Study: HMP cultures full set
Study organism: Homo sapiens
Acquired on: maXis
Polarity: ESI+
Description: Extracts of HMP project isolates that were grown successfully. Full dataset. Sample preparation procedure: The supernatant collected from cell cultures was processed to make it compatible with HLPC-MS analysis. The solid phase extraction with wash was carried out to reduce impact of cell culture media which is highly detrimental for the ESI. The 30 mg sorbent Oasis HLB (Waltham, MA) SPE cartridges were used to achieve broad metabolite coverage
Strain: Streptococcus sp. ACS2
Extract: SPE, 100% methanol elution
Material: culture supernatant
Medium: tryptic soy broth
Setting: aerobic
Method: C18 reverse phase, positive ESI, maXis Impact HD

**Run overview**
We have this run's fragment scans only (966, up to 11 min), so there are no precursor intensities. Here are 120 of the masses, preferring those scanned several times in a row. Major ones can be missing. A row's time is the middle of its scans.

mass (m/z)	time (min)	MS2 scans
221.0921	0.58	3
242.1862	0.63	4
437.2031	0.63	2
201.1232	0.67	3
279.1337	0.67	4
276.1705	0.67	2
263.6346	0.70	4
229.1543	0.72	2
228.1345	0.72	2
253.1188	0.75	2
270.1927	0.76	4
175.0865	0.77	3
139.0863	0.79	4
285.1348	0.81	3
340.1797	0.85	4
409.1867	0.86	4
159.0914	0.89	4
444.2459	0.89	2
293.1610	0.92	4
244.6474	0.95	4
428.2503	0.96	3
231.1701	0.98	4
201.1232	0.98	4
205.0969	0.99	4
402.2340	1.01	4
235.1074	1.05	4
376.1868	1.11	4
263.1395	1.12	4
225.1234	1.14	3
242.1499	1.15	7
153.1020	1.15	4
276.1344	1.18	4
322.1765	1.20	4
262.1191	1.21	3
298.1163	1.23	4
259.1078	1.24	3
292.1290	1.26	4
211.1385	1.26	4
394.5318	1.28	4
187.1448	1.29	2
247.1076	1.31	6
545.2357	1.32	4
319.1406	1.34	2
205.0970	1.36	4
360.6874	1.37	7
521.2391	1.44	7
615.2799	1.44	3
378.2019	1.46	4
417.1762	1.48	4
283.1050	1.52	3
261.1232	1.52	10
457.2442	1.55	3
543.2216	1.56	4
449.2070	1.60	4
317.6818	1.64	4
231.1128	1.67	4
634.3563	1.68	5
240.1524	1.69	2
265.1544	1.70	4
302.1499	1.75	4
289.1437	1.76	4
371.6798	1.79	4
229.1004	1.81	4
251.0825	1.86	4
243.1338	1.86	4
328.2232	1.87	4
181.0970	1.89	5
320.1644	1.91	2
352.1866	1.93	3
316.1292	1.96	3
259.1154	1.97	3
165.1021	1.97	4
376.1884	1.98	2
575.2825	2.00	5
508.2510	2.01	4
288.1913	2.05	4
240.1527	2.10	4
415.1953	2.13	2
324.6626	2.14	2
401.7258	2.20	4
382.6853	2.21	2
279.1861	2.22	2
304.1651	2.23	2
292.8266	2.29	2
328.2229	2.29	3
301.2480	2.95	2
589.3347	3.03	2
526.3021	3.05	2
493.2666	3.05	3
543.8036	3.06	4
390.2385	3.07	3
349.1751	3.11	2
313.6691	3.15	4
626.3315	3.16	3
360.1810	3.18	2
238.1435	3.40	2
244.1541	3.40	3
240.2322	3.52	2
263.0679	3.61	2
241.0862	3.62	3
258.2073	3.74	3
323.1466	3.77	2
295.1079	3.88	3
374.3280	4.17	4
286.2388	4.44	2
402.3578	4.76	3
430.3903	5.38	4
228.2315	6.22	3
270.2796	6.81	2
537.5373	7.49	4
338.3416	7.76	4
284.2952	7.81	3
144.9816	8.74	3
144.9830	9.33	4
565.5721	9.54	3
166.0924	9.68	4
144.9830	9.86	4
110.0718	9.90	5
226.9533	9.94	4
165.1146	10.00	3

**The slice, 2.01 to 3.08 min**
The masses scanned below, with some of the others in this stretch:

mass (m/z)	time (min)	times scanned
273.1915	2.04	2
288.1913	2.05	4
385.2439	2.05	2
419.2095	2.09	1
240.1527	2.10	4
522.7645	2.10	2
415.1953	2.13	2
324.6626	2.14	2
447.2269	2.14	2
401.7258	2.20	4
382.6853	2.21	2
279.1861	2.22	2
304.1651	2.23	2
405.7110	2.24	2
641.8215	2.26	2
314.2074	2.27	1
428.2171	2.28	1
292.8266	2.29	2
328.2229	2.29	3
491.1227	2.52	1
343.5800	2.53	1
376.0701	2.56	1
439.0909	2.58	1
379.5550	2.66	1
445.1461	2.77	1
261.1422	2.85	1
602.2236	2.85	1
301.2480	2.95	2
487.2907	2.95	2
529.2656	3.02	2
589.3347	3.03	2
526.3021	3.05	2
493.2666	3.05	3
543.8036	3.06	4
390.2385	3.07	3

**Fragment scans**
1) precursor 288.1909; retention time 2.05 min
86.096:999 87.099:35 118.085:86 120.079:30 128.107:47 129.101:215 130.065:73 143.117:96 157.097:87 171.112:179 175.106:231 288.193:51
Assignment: C13H26N3O4+; most likely C13H25N3O4 as [M+H]+. No structure assigned.
Annotated peaks:
288.193: C13H26N3O4+ (precursor)
175.106: C7H15N2O3+
171.112: C8H15N2O2+
157.097: C7H13N2O2+
143.117: C7H15N2O+
130.065: C9H8N+
129.101: C6H13N2O+
128.107: C7H14NO+
118.085: C5H12NO2+
86.096: C5H12N+
Chance of each structure for C13H25N3O4 [M+H]+:
0.10 Gly-Val-Leu, CC(C)CC(NC(=O)C(NC(=O)CN)C(C)C)C(=O)O
0.08 Gly-Leu-Val, CC(C)CC(NC(=O)CN)C(=O)NC(C(=O)O)C(C)C
0.07 Leu-Gly-Val, CC(C)CC(N)C(=O)NCC(=O)NC(C(=O)O)C(C)C
0.06 Gly-Ile-Val, CCC(C)C(NC(=O)CN)C(=O)NC(C(=O)O)C(C)C
0.05 Gly-Val-Ile, CCC(C)C(NC(=O)C(NC(=O)CN)C(C)C)C(=O)O
0.64 not listed

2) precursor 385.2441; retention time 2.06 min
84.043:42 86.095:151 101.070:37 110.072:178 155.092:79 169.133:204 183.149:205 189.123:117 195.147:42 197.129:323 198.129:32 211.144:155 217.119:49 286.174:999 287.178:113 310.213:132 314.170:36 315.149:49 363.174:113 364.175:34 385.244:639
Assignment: C18H33N4O5+; most likely C18H32N4O5 as [M+H]+. No structure assigned. Class: Polypeptides.
Annotated peaks:
385.244: C18H33N4O5+ (precursor)
310.213: C16H28N3O3+
286.174: C13H24N3O4+
211.144: C11H19N2O2+
197.129: C10H17N2O2+
189.123: C8H17N2O3+
183.149: C10H19N2O+
169.133: C9H17N2O+
155.092: C6H11N4O+
110.072: C5H8N3+
Chance of each structure for C18H32N4O5 [M+H]+:
0.15 CC(C)CC(NC(=O)C1CCCN1C(=O)C(N)C(C)C)C(=O)NCC(=O)O (in silico)
0.04 CCC(C)C(NC(=O)C1CCCN1C(=O)C(N)C(C)C)C(=O)NCC(=O)O (in silico)
0.81 not listed

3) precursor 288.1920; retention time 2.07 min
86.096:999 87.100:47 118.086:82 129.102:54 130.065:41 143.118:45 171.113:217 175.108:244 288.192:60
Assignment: [M+H]+ of C13H25N3O4; a weak lead is Ile-Gly-Val, CCC(C)C(N)C(=O)NCC(=O)NC(C(=O)O)C(C)C or something close to it. Class: Polypeptides.
Annotated peaks:
288.192: C13H26N3O4+ (precursor)
175.108: C7H15N2O3+
143.118: C7H15N2O+
130.065: C9H8N+
129.102: C6H13N2O+
118.086: C5H12NO2+
86.096: C5H12N+

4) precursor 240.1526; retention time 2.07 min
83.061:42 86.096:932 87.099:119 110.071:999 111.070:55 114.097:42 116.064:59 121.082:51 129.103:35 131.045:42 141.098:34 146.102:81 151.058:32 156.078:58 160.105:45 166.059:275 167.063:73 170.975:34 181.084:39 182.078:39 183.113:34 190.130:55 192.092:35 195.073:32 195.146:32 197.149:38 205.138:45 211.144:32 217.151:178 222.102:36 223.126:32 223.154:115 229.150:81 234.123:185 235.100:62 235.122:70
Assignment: Formula candidates: C12H22N3S+ 0.62. The first would be C12H21N3S as [M+H]+. If C12H22N3S+: assigned product ions: 110.071 C5H8N3+, 86.096 C5H12N+, 83.061 C4H7N2+. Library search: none.

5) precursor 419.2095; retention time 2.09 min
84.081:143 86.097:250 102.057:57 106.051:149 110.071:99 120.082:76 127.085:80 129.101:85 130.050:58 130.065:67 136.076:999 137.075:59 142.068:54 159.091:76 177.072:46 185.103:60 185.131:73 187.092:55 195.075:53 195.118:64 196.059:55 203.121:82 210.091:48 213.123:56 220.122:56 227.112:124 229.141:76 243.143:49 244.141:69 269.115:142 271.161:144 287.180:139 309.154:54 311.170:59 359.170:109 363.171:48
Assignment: By mass alone: 159.091 C10H11N2+, 136.076 C8H10NO+, 130.065 C9H8N+, 130.050 C5H8NO3+, 86.097 C5H12N+, 84.081 C5H10N+. No formula scored well. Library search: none.

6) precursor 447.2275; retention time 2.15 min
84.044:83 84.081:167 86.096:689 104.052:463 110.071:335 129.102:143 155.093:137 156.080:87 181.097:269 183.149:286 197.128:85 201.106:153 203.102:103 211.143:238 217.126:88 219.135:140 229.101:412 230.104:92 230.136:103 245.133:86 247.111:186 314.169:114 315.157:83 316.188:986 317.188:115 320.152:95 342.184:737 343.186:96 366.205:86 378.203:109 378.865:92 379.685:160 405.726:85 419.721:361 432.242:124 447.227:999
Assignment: C19H35N4O6S+; most likely C19H34N4O6S as [M+H]+. No structure assigned.
Annotated peaks:
447.227: C19H35N4O6S+ (precursor)
366.205: C15H32N3O5S+
342.184: C16H28N3O3S+
320.152: C14H26NO5S+
317.188: C15H29N2O3S+
315.157: C11H27N2O6S+
247.111: C10H19N2O3S+
219.135: C12H17N3O+•
217.126: C11H21O2S+
211.143: C11H19N2O2+
203.102: C8H15N2O4+
201.106: C9H17N2OS+
197.128: C10H17N2O2+
183.149: C10H19N2O+
181.097: C9H13N2O2+
156.080: C11H10N+
155.093: C6H11N4O+
129.102: C6H13N2O+
110.071: C5H8N3+
104.052: C4H10NS+
86.096: C5H12N+
84.081: C5H10N+
84.044: C4H6NO+

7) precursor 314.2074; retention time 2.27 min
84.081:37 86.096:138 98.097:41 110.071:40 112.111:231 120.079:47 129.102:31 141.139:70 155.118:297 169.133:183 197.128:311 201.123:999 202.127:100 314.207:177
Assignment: Ion formula C15H28N3O4+; adduct and structure open. Class: Carboxylic acids and derivatives.
Annotated peaks:
314.207: C15H28N3O4+ (precursor)
201.123: C9H17N2O3+
197.128: C10H17N2O2+
169.133: C9H17N2O+
155.118: C8H15N2O+
141.139: C8H17N2+
112.111: C7H14N+
110.071: C5H8N3+
98.097: C6H12N+
86.096: C5H12N+

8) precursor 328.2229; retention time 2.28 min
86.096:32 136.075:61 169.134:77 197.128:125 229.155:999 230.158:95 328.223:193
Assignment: C16H30N3O4+; most likely C16H29N3O4 as [M+H]+. No structure assigned. Class: Carboxylic acids and derivatives.
Annotated peaks:
328.223: C16H30N3O4+ (precursor)
229.155: C11H21N2O3+
197.128: C10H17N2O2+
169.134: C9H17N2O+
136.075: C8H10NO+
Chance of each structure for C16H29N3O4 [M+H]+:
0.50 Diprotin B, CC(C)CC(NC(=O)C1CCCN1C(=O)C(N)C(C)C)C(=O)O
0.31 CCC(C)C(NC(=O)C1CCCN1C(=O)C(N)C(C)C)C(=O)O
0.19 not listed

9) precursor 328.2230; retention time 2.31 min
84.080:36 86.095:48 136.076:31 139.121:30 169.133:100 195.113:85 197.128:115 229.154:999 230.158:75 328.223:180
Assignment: C16H30N3O4+; most likely C16H29N3O4 as [M+H]+. No structure assigned. Class: Carboxylic acids and derivatives.
Annotated peaks:
328.223: C16H30N3O4+ (precursor)
229.154: C11H21N2O3+
197.128: C10H17N2O2+
195.113: C10H15N2O2+
169.133: C9H17N2O+
86.095: C5H12N+
Chance of each structure for C16H29N3O4 [M+H]+:
0.50 Diprotin B, CC(C)CC(NC(=O)C1CCCN1C(=O)C(N)C(C)C)C(=O)O
0.31 CCC(C)C(NC(=O)C1CCCN1C(=O)C(N)C(C)C)C(=O)O
0.19 not listed

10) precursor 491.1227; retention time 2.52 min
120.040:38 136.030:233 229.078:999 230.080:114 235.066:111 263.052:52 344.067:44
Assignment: Formula candidates: C21H23N4O8S+ 0.11. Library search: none.

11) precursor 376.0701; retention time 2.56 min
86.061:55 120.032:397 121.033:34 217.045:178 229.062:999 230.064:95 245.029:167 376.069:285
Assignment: C18H13F3N3OS+ fits the precursor's mass; [M+H]+ of C18H12F3N3OS. Structure not assigned.
Annotated peaks:
376.069: C18H13F3N3OS+ (precursor)
120.032: C6H4N2O+•

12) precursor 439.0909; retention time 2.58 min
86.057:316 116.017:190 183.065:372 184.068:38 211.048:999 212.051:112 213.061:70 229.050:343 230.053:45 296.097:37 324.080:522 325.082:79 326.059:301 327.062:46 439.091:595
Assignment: Formula candidates: C17H19N4O8S+ 0.18. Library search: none.

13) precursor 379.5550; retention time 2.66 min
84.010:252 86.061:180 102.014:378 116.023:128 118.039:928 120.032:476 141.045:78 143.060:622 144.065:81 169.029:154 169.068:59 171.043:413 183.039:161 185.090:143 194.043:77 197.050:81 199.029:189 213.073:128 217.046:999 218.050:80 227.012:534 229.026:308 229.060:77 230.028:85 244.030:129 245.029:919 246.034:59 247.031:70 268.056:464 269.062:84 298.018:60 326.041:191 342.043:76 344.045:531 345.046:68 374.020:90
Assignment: By mass alone: 143.060 C9H7N2+, 86.061 C4H8NO+. No formula scored well. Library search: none.

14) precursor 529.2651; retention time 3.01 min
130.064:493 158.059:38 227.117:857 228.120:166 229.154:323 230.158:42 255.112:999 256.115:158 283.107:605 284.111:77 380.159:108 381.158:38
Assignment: Ion formula C27H37N4O7+; adduct and structure open. This ion alone may not settle the call.
Annotated peaks:
380.159: C21H22N3O4+
283.107: C16H15N2O3+
255.112: C15H15N2O2+
229.154: C11H21N2O3+
227.117: C14H15N2O+
130.064: C9H8N+

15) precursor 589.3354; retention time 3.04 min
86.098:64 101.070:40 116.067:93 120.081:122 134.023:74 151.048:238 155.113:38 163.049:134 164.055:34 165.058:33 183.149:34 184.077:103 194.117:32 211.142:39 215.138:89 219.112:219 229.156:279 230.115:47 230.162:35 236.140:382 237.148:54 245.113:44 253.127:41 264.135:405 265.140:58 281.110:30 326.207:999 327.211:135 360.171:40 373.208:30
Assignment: C29H45N6O7+; most likely C29H44N6O7 as [M+H]+. No structure assigned.
Annotated peaks:
326.207: C16H28N3O4+
253.127: C10H21O7+
237.148: C14H21O3+
229.156: C14H19N3+•
219.112: C12H15N2O2+
215.138: C10H19N2O3+
163.049: C8H7N2O2+
151.048: C5H5N5O+•
134.023: C7H4NO2+
101.070: C4H9N2O+

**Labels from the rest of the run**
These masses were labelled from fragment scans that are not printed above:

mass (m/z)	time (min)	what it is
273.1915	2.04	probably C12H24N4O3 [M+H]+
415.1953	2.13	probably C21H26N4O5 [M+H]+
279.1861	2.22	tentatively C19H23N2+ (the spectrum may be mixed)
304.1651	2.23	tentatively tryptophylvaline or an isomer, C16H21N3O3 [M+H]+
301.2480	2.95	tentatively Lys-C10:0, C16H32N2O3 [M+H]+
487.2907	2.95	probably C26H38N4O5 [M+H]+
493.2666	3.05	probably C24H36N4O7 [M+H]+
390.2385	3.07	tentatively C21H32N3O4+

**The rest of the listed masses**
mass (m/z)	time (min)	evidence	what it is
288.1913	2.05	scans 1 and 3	tentatively Ile-Gly-Val or an isomer, C13H25N3O4 [M+H]+
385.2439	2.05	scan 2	probably C18H32N4O5 [M+H]+
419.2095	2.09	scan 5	no label
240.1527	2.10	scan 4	no label
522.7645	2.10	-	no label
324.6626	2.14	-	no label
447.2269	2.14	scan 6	probably C19H34N4O6S [M+H]+
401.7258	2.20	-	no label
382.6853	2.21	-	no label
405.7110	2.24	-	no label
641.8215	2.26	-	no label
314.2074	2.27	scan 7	C15H28N3O4+
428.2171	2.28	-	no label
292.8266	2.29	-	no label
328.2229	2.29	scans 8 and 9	probably C16H29N3O4 [M+H]+
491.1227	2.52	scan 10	no label
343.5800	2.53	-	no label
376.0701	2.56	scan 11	probably C18H12F3N3OS [M+H]+
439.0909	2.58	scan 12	no label
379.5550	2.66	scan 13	no label
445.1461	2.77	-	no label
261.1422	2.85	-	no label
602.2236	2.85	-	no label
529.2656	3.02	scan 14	probably C27H37N4O7+
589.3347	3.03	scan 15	probably C29H44N6O7 [M+H]+
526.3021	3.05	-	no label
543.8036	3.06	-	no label